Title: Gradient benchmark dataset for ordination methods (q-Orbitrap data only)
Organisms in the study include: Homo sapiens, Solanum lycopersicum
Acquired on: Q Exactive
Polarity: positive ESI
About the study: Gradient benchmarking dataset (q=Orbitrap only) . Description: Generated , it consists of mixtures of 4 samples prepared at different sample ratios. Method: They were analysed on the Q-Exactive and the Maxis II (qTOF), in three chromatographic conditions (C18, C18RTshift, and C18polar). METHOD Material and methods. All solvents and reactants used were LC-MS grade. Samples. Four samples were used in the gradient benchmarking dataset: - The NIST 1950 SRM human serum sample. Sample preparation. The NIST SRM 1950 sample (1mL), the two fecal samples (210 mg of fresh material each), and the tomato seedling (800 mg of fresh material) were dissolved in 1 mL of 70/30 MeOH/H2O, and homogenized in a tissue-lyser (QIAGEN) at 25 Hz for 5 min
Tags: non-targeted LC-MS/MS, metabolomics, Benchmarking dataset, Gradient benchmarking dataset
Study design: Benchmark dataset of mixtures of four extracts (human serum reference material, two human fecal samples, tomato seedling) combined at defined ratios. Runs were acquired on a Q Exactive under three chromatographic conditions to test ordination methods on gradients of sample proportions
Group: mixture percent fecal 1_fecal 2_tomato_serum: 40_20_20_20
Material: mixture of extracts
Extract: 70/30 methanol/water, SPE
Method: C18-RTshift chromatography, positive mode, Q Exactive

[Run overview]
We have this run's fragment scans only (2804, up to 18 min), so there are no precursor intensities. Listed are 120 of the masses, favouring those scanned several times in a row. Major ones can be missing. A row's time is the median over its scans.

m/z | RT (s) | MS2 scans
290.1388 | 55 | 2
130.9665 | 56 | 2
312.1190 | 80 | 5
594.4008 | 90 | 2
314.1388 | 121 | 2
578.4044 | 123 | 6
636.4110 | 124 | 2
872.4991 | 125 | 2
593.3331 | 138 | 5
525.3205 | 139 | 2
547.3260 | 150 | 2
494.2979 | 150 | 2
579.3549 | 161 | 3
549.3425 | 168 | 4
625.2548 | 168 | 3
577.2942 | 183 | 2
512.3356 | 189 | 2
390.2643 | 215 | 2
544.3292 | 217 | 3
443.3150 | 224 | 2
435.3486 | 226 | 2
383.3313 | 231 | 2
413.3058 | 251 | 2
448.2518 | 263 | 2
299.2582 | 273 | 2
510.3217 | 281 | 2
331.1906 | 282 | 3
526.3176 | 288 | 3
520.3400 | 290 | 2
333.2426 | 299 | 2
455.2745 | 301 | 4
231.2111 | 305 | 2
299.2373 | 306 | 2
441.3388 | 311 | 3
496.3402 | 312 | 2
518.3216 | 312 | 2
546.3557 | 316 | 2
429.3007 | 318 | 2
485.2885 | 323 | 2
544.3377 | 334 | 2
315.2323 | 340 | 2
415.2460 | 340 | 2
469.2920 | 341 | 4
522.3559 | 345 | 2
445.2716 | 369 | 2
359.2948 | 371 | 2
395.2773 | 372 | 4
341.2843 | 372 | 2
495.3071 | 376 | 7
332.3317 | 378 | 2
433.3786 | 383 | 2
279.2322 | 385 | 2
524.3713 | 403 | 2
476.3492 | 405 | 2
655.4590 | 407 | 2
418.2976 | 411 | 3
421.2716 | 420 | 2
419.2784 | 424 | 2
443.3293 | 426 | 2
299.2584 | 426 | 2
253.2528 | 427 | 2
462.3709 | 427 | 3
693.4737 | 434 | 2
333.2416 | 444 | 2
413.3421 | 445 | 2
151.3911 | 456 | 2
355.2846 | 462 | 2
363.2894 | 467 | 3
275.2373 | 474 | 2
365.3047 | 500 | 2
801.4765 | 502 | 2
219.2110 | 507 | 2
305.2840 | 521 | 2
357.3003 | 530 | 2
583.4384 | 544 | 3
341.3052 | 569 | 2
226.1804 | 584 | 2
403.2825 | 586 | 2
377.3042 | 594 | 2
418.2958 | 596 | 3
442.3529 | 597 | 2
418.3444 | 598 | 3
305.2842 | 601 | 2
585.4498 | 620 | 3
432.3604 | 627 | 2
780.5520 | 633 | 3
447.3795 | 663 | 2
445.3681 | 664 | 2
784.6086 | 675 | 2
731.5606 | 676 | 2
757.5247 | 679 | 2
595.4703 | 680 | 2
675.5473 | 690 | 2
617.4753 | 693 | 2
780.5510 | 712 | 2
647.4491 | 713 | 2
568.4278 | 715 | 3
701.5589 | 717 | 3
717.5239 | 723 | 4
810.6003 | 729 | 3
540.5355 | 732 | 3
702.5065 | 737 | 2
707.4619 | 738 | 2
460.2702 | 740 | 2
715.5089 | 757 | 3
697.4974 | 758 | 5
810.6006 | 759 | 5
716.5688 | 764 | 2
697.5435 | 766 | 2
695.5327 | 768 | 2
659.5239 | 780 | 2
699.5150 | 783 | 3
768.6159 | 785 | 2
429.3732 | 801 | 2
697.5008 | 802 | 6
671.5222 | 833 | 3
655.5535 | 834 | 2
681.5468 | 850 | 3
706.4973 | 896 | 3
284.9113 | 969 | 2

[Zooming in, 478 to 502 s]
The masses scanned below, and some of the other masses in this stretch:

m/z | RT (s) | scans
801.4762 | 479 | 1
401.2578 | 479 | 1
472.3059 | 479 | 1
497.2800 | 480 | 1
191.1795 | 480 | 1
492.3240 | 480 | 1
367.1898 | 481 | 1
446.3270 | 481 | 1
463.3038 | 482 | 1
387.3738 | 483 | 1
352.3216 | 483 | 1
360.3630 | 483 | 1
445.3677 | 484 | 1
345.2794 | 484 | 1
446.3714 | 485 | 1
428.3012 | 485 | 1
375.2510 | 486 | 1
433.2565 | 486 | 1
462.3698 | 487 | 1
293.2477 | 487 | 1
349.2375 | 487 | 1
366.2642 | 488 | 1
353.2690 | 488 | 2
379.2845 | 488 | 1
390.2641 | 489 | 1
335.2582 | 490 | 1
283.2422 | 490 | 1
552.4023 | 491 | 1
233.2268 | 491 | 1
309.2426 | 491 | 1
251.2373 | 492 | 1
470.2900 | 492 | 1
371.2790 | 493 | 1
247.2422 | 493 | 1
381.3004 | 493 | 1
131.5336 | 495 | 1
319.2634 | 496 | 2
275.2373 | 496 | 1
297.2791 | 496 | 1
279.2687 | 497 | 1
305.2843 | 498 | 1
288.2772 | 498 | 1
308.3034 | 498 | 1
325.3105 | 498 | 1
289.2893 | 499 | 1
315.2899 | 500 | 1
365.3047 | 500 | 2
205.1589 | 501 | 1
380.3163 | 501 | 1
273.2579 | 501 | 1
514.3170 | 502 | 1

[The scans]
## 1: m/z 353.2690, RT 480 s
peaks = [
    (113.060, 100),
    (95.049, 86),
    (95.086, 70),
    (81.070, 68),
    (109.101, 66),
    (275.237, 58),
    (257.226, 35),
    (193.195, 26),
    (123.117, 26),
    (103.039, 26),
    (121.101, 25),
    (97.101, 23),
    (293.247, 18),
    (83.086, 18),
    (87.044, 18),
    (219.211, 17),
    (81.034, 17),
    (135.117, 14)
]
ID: The ion is C21H37O4+. Confidence 0.99.
Ranked candidates for C21H36O4 [M+H]+: 35% Persenone C, CCC=CCCCCCCCCCC=CC(=O)CC(O)COC(C)=O | 65% something else
Fragment ions: 293.247 C19H33O2+ loss of C2H4O2 | 275.237 C19H31O+ loss of C2H6O3 | 257.226 C19H29+ | 219.211 C16H27+ | 193.195 C14H25+ | 113.060 C6H9O2+ | 109.101 C8H13+ | 103.039 C4H7O3+ | 97.101 C7H13+ | 95.086 C7H11+ | 95.049 C6H7O+ | 87.044 C4H7O2+ | 83.086 C6H11+ | 81.070 C6H9+ | 81.034 C5H5O+

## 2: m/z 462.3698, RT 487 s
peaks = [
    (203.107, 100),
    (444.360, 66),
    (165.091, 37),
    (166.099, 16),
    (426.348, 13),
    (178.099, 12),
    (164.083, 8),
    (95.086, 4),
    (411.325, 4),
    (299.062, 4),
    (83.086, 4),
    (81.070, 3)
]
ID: C27H48N3O3+ fits the precursor's mass; [M+H]+ of C27H47N3O3. Structure not assigned.
Fragment ions: 444.360 C27H46N3O2+ loss of H2O | 426.348 C27H44N3O+ loss of 2 H2O | 203.107 C13H15O2+ | 178.099 C11H14O2+• | 166.099 C10H14O2+• | 165.091 C10H13O2+ | 95.086 C7H11+

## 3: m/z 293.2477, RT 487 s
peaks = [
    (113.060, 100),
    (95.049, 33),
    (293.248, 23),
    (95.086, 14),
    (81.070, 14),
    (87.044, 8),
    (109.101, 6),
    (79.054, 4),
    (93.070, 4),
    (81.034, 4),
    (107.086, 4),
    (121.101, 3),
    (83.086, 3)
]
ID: The ion is C19H33O2+. Confidence 1.00.
Fragment ions: 293.248 C19H33O2+ precursor | 113.060 C6H9O2+ | 109.101 C8H13+ | 107.086 C8H11+ | 95.086 C7H11+ | 95.049 C6H7O+ | 93.070 C7H9+ | 87.044 C4H7O2+ | 81.070 C6H9+ | 81.034 C5H5O+ | 79.054 C6H7+

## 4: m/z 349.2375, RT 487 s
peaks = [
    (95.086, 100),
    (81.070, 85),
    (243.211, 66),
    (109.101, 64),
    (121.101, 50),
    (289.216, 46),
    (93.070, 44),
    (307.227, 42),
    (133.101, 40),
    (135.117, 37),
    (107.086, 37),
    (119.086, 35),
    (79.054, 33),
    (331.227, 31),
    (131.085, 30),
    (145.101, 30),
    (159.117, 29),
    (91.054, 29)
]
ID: The ion is C21H33O4+. Confidence 1.00.
Fragment ions: 331.227 C21H31O3+ loss of H2O | 307.227 C19H31O3+ loss of C2H2O | 289.216 C19H29O2+ loss of C2H4O2 | 243.211 C18H27+ | 159.117 C12H15+ | 145.101 C11H13+ | 131.085 C10H11+ | 119.086 C9H11+ | 109.101 C8H13+ | 107.086 C8H11+ | 95.086 C7H11+ | 93.070 C7H9+ | 91.054 C7H7+ | 81.070 C6H9+ | 79.054 C6H7+

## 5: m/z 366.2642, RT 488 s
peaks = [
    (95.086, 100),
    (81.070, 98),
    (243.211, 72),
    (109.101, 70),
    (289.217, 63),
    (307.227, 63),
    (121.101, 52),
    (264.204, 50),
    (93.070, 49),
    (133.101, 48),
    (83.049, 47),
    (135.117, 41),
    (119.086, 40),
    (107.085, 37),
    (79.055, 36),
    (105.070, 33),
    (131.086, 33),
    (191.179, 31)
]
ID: The ion is C21H36NO4+. Confidence 1.00.
Fragment ions: 307.227 C19H31O3+ loss of C2H5NO | 289.217 C19H29O2+ loss of C2H7NO2 | 243.211 C18H27+ | 191.179 C14H23+ | 131.086 C10H11+ | 119.086 C9H11+ | 109.101 C8H13+ | 107.085 C8H11+ | 105.070 C8H9+ | 95.086 C7H11+ | 93.070 C7H9+ | 83.049 C5H7O+ | 81.070 C6H9+ | 79.055 C6H7+

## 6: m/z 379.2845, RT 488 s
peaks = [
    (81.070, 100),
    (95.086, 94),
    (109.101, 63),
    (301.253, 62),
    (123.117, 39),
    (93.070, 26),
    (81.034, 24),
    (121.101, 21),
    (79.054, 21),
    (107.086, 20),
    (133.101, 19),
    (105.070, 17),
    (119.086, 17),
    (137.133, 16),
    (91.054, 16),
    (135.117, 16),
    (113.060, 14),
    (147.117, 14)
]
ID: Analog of MG 18:3; mass difference +26.0157, +C2H2. 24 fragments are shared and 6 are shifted. That gives C23H38O4 ([M+H]+). The formula is firmer than the structure.
Fragment ions: 147.117 C11H15+ | 137.133 C10H17+ | 119.086 C9H11+ | 109.101 C8H13+ | 107.086 C8H11+ | 105.070 C8H9+ | 95.086 C7H11+ | 93.070 C7H9+ | 91.054 C7H7+ | 81.070 C6H9+ | 79.054 C6H7+

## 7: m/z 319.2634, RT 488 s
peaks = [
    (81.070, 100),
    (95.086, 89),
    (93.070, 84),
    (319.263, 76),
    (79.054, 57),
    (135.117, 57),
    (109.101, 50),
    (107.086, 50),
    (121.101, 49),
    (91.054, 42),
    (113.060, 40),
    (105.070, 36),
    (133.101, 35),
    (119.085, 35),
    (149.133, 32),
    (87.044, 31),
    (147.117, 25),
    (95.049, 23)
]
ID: The ion is C21H35O2+. Confidence 1.00.
Fragment ions: 319.263 C21H35O2+ precursor | 149.133 C11H17+ | 147.117 C11H15+ | 119.085 C9H11+ | 113.060 C6H9O2+ | 109.101 C8H13+ | 107.086 C8H11+ | 105.070 C8H9+ | 95.086 C7H11+ | 95.049 C6H7O+ | 93.070 C7H9+ | 91.054 C7H7+ | 87.044 C4H7O2+ | 81.070 C6H9+ | 79.054 C6H7+

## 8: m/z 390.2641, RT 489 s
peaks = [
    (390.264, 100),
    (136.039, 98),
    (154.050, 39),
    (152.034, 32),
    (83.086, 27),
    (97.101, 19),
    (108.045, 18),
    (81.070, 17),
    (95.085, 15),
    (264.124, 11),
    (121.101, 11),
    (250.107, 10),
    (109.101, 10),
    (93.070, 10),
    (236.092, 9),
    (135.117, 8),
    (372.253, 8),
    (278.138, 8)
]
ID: Ion C23H36NO4+, likely [M+H]+ of C23H35NO4; structure open. Confidence 0.91. Likely class: Benzene and substituted derivatives.
Fragment ions: 390.264 C23H36NO4+ precursor | 372.253 C23H34NO3+ loss of H2O | 278.138 C15H20NO4+ | 264.124 C14H18NO4+ | 250.107 C13H16NO4+ | 236.092 C12H14NO4+ | 154.050 C7H8NO3+ | 152.034 C7H6NO3+ | 136.039 C7H6NO2+ | 109.101 C8H13+ | 108.045 C6H6NO+ | 97.101 C7H13+ | 95.085 C7H11+ | 93.070 C7H9+ | 83.086 C6H11+ | 81.070 C6H9+

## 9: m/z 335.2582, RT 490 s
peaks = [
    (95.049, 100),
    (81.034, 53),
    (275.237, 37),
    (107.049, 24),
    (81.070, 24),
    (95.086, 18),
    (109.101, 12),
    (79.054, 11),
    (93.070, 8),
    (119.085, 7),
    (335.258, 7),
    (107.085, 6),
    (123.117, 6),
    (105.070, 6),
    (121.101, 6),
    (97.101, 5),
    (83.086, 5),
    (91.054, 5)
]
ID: The ion is C21H35O3+. Confidence 1.00.
Fragment ions: 335.258 C21H35O3+ precursor | 275.237 C19H31O+ loss of C2H4O2 | 119.085 C9H11+ | 109.101 C8H13+ | 107.085 C8H11+ | 107.049 C7H7O+ | 105.070 C8H9+ | 97.101 C7H13+ | 95.086 C7H11+ | 95.049 C6H7O+ | 93.070 C7H9+ | 91.054 C7H7+ | 83.086 C6H11+ | 81.070 C6H9+ | 81.034 C5H5O+ | 79.054 C6H7+

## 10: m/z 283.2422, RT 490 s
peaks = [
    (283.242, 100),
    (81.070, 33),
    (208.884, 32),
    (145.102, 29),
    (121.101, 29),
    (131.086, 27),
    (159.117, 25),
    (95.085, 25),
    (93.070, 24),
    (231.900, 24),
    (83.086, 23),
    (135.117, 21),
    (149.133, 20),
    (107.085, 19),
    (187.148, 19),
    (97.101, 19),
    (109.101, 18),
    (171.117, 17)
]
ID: Ion formula probably C21H31+. Confidence 0.54.
Fragment ions: 283.242 C21H31+ precursor | 187.148 C14H19+ loss of C7H12 | 171.117 C13H15+ | 159.117 C12H15+ | 149.133 C11H17+ | 145.102 C11H13+ | 131.086 C10H11+ | 109.101 C8H13+ | 107.085 C8H11+ | 97.101 C7H13+ | 95.085 C7H11+ | 93.070 C7H9+ | 83.086 C6H11+ | 81.070 C6H9+

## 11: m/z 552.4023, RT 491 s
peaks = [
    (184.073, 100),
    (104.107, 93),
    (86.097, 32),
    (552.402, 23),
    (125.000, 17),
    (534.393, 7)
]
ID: [M+H]+ of LPC 20:0, C28H58NO7P (rule-based lipid annotation).
Fragment ions: 552.402 C28H59NO7P+ precursor | 534.393 C28H57NO6P+ loss of H2O | 184.073 C5H15NO4P+ | 125.000 C2H6O4P+ | 104.107 C5H14NO+ | 86.097 C5H12N+

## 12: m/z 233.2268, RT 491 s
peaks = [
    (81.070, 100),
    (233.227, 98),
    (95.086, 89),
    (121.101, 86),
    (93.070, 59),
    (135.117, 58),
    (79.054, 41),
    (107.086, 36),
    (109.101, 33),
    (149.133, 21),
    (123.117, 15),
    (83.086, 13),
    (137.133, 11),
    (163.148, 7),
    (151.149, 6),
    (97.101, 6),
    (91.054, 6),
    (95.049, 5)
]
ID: The ion is C17H29+. Confidence 1.00.
Fragment ions: 233.227 C17H29+ precursor | 163.148 C12H19+ loss of C5H10 | 151.149 C11H19+ loss of C6H10 | 149.133 C11H17+ loss of C6H12 | 137.133 C10H17+ loss of C7H12 | 109.101 C8H13+ | 107.086 C8H11+ | 97.101 C7H13+ | 95.086 C7H11+ | 93.070 C7H9+ | 91.054 C7H7+ | 83.086 C6H11+ | 81.070 C6H9+ | 79.054 C6H7+

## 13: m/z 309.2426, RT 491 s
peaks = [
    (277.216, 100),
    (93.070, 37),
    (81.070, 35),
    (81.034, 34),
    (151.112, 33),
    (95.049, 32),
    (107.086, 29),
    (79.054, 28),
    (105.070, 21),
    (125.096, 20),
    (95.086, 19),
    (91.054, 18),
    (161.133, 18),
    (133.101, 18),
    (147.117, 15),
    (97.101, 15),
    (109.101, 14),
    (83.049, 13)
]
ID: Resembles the [M+H]+ spectrum of FA 18:3;O (m/z 295.2268); the precursor differs by +CH2. (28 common, 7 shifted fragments) Ion C19H33O3+, neutral C19H32O3. Suggests one more CH2 (methylated form or homolog). The scaffold is a hypothesis.
Fragment ions: 277.216 C18H29O2+ loss of CH4O | 161.133 C12H17+ | 151.112 C10H15O+ | 147.117 C11H15+ | 125.096 C8H13O+ | 109.101 C8H13+ | 107.086 C8H11+ | 105.070 C8H9+ | 97.101 C7H13+ | 95.086 C7H11+ | 95.049 C6H7O+ | 93.070 C7H9+ | 91.054 C7H7+ | 83.049 C5H7O+ | 81.070 C6H9+ | 81.034 C5H5O+ | 79.054 C6H7+

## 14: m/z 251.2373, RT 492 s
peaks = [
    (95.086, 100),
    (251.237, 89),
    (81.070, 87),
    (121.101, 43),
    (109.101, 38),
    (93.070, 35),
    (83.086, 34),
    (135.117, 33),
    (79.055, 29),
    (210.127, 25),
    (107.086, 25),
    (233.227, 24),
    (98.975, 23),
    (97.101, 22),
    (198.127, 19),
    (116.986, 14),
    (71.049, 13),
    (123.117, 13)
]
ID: The ion is C17H31O+. Confidence 1.00.
Fragment ions: 251.237 C17H31O+ precursor | 233.227 C17H29+ loss of H2O | 109.101 C8H13+ | 107.086 C8H11+ | 97.101 C7H13+ | 95.086 C7H11+ | 93.070 C7H9+ | 83.086 C6H11+ | 81.070 C6H9+ | 79.055 C6H7+ | 71.049 C4H7O+

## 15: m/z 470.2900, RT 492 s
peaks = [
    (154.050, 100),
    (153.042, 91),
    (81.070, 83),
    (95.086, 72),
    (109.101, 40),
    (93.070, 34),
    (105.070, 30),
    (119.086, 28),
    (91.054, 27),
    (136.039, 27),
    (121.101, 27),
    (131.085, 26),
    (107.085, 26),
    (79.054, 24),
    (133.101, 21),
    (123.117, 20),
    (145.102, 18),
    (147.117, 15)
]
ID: Ion formula probably C28H40NO5+. Confidence 0.86.
Fragment ions: 154.050 C7H8NO3+ | 153.042 C7H7NO3+• | 147.117 C11H15+ | 145.102 C11H13+ | 136.039 C7H6NO2+ | 131.085 C10H11+ | 119.086 C9H11+ | 109.101 C8H13+ | 107.085 C8H11+ | 105.070 C8H9+ | 95.086 C7H11+ | 93.070 C7H9+ | 91.054 C7H7+ | 81.070 C6H9+ | 79.054 C6H7+

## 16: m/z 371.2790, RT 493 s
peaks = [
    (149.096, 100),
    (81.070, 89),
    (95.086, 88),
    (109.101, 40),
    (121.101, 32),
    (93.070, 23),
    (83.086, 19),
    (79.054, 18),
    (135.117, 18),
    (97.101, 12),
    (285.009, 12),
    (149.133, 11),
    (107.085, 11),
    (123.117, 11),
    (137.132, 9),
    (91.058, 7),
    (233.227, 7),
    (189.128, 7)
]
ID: Level 3: related to the [M+H]+ ion of Avocadene 2-acetate, C=CCCCCCCCCCCCC(O)CC(CO)OC(C)=O, with +C2H2O (+42.0106 Da). 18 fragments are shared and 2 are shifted. So [M+H]+ of C21H38O5. The link is tentative.
Fragment ions: 233.227 C17H29+ | 149.133 C11H17+ | 149.096 C10H13O+ | 137.132 C10H17+ | 109.101 C8H13+ | 107.085 C8H11+ | 97.101 C7H13+ | 95.086 C7H11+ | 93.070 C7H9+ | 83.086 C6H11+ | 81.070 C6H9+ | 79.054 C6H7+

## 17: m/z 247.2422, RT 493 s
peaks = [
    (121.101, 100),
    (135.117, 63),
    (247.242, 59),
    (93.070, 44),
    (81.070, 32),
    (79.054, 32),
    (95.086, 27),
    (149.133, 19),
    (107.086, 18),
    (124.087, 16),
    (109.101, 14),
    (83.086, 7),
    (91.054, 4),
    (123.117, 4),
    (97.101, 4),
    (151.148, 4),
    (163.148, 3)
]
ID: The ion is C18H31+. Confidence 1.00.
Fragment ions: 247.242 C18H31+ precursor | 149.133 C11H17+ loss of C7H14 | 109.101 C8H13+ | 107.086 C8H11+ | 95.086 C7H11+ | 93.070 C7H9+ | 91.054 C7H7+ | 83.086 C6H11+ | 81.070 C6H9+ | 79.054 C6H7+

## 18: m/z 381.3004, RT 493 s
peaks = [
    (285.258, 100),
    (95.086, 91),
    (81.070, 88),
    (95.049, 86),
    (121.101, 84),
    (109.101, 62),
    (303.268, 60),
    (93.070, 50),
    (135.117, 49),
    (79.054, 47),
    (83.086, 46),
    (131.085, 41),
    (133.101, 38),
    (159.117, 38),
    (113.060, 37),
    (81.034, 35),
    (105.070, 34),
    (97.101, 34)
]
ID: The ion is C23H41O4+. A better scan would help confirm this. Confidence 0.98.
Fragment ions: 303.268 C21H35O+ loss of C2H6O3 | 285.258 C21H33+ | 159.117 C12H15+ | 131.085 C10H11+ | 113.060 C6H9O2+ | 109.101 C8H13+ | 105.070 C8H9+ | 97.101 C7H13+ | 95.086 C7H11+ | 95.049 C6H7O+ | 93.070 C7H9+ | 83.086 C6H11+ | 81.070 C6H9+ | 81.034 C5H5O+ | 79.054 C6H7+

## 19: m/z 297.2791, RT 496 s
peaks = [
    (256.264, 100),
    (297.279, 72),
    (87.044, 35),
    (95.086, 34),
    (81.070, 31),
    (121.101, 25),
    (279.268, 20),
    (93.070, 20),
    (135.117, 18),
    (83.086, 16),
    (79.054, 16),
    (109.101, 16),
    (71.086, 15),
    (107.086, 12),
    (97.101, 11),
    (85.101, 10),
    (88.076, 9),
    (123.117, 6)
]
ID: Ion C19H37O2+, likely [M+H]+ of C19H36O2; structure open. Confidence 0.76.
Fragment ions: 297.279 C19H37O2+ precursor | 279.268 C19H35O+ loss of H2O | 109.101 C8H13+ | 107.086 C8H11+ | 97.101 C7H13+ | 95.086 C7H11+ | 93.070 C7H9+ | 87.044 C4H7O2+ | 85.101 C6H13+ | 83.086 C6H11+ | 81.070 C6H9+ | 79.054 C6H7+ | 71.086 C5H11+

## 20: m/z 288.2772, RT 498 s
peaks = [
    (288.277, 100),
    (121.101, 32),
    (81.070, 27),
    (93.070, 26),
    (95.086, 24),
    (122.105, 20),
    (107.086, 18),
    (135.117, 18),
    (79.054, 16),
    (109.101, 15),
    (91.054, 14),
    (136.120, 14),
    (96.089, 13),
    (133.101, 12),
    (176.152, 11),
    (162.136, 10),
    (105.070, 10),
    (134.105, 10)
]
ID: The ion is C21H35+. What was isolated is the M+1 isotope of that ion. Confidence 0.90.

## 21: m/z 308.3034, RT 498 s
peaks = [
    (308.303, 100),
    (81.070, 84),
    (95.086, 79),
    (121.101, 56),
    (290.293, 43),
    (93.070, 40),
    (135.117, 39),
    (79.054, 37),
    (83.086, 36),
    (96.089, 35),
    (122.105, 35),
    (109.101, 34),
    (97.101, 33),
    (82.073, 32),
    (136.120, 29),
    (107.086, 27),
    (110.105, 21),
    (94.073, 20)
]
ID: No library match. No confident formula. Mass differences fit H2O to 290.293. By mass alone: 107.086 C8H11+, 97.101 C7H13+, 95.086 C7H11+, 93.070 C7H9+, 83.086 C6H11+, 81.070 C6H9+, 79.054 C6H7+.

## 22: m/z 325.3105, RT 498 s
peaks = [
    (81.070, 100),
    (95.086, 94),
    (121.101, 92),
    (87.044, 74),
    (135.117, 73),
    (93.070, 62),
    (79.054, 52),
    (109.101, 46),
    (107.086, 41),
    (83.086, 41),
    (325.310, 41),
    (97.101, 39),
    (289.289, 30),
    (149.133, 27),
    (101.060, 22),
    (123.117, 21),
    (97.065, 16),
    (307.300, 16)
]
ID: Tentatively the lipid FA 21:1 (C21H40O2, [M+H]+). Confidence 0.68.
Fragment ions: 325.310 C21H41O2+ precursor | 307.300 C21H39O+ loss of H2O | 289.289 C21H37+ loss of 2 H2O | 149.133 C11H17+ | 109.101 C8H13+ | 107.086 C8H11+ | 101.060 C5H9O2+ | 97.101 C7H13+ | 97.065 C6H9O+ | 95.086 C7H11+ | 93.070 C7H9+ | 87.044 C4H7O2+ | 83.086 C6H11+ | 81.070 C6H9+ | 79.054 C6H7+

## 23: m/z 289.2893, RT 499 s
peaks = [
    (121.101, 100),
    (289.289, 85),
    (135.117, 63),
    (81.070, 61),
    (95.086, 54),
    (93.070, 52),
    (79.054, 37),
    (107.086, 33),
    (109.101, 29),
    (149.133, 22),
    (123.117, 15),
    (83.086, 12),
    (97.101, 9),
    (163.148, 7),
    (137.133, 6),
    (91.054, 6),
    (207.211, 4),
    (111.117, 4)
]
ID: Comes out with scan 22, and the two masses fit one molecule, C21H40O2, as [M+H]+ there and [M+H-2H2O]+ here. That would make the ion C21H37+.
Ranked candidates for C21H38O [M+H-H2O]+: 7% 2-ethyl-3-[(2Z,5Z)-heptadeca-2,5-dienyl]oxirane, CCCCCCCCCCCC=CCC=CCC1OC1CC | 6% CCC=CCC=CCC=CC(O)CCCCCCCCCC (in silico) | 4% 14-methylicos-3-en-1-yn-5-ol, C#CC=CC(O)CCCCCCCCC(C)CCCCCC | 3% 19-methylicos-3-en-1-yn-5-ol, C#CC=CC(O)CCCCCCCCCCCCCC(C)C | 80% something else
Fragment ions: 289.289 C21H37+ precursor | 207.211 C15H27+ loss of C6H10 | 163.148 C12H19+ | 149.133 C11H17+ | 137.133 C10H17+ | 109.101 C8H13+ | 107.086 C8H11+ | 97.101 C7H13+ | 95.086 C7H11+ | 93.070 C7H9+ | 91.054 C7H7+ | 83.086 C6H11+ | 81.070 C6H9+ | 79.054 C6H7+

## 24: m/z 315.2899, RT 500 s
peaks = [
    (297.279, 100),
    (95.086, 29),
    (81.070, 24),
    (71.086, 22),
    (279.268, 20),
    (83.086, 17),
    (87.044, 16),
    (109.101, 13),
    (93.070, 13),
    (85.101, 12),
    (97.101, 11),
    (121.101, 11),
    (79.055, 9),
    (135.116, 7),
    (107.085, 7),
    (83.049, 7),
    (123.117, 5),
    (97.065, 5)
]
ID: Ion C19H39O3+, likely [M+H]+ of C19H38O3; structure open. Confidence 0.95. Likely class: Fatty Acyls.
Ranked candidates for C19H38O3 [M+H]+: 45% 1,2-dihydroxynonadecan-4-one, CCCCCCCCCCCCCCCC(=O)CC(O)CO | 55% something else
Fragment ions: 297.279 C19H37O2+ loss of H2O | 279.268 C19H35O+ loss of 2 H2O | 109.101 C8H13+ | 107.085 C8H11+ | 97.101 C7H13+ | 97.065 C6H9O+ | 95.086 C7H11+ | 93.070 C7H9+ | 87.044 C4H7O2+ | 85.101 C6H13+ | 83.086 C6H11+ | 83.049 C5H7O+ | 81.070 C6H9+ | 79.055 C6H7+ | 71.086 C5H11+

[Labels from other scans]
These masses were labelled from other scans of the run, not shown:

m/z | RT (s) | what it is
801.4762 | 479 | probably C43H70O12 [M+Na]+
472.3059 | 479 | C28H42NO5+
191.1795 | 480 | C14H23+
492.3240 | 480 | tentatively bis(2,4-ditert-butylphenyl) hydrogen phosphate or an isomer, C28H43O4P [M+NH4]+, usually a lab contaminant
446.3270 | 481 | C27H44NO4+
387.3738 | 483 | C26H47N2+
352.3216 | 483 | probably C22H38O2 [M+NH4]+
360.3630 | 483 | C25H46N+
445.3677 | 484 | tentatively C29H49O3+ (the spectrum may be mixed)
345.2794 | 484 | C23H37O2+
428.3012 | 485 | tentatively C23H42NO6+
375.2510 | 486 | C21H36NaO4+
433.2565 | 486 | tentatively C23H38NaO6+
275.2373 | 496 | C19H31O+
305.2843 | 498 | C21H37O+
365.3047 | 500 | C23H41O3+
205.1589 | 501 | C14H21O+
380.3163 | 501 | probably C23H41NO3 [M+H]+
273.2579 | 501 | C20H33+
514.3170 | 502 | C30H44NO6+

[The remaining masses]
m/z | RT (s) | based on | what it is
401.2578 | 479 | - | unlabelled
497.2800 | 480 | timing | probably [M+Na]+ of the molecule that gives 492.3240 (C28H43O4P), usually a lab contaminant
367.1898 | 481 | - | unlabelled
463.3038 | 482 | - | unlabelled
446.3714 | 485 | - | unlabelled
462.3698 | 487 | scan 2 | probably C27H47N3O3 [M+H]+
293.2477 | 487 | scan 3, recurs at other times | C19H33O2+ (perhaps background, or a peak's tail)
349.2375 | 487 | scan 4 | C21H33O4+
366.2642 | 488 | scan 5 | C21H36NO4+
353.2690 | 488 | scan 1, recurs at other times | C21H37O4+ (perhaps background, or a peak's tail)
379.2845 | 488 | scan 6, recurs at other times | probably C23H38O4 [M+H]+ (perhaps background, or a peak's tail)
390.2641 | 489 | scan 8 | probably C23H35NO4 [M+H]+
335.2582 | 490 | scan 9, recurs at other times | C21H35O3+ (perhaps background, or a peak's tail)
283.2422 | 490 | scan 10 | tentatively C21H31+
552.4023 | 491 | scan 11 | LPC 20:0, C28H58NO7P [M+H]+
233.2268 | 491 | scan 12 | C17H29+
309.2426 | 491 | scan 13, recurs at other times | probably C19H32O3 [M+H]+ (perhaps background, or a peak's tail)
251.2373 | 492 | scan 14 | C17H31O+
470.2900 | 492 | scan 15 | tentatively C28H40NO5+
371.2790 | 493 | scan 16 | probably C21H38O5 [M+H]+
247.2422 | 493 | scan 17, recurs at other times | C18H31+ (perhaps background, or a peak's tail)
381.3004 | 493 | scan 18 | probably C23H41O4+
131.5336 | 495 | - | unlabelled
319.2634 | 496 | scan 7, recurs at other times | C21H35O2+ (perhaps background, or a peak's tail)
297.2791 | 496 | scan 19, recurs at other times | probably C19H36O2 [M+H]+ (perhaps background, or a peak's tail)
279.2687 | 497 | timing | probably [M+H-2H2O]+ of the molecule that gives 315.2899 (C19H38O3)
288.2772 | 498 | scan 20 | perhaps an isotope peak of C21H35+
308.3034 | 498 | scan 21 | unlabelled
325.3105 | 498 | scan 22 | tentatively FA 21:1, C21H40O2 [M+H]+
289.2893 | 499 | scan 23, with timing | probably [M+H-2H2O]+ of the molecule that gives 325.3105 (tentatively FA 21:1)
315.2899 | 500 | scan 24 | probably C19H38O3 [M+H]+

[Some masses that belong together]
- At 480 s, 2 masses probably come from one molecule, tentatively bis(2,4-ditert-butylphenyl) hydrogen phosphate or an isomer (C28H43O4P), usually a lab contaminant: 492.3240 [M+NH4]+ and 497.2800 [M+Na]+.
- At 498 s, 2 masses probably come from one molecule, tentatively FA 21:1 (C21H40O2): 325.3105 [M+H]+ and 289.2893 [M+H-2H2O]+.
- At 500 s, 2 masses probably come from one molecule, C19H38O3: 315.2899 [M+H]+ and 279.2687 [M+H-2H2O]+.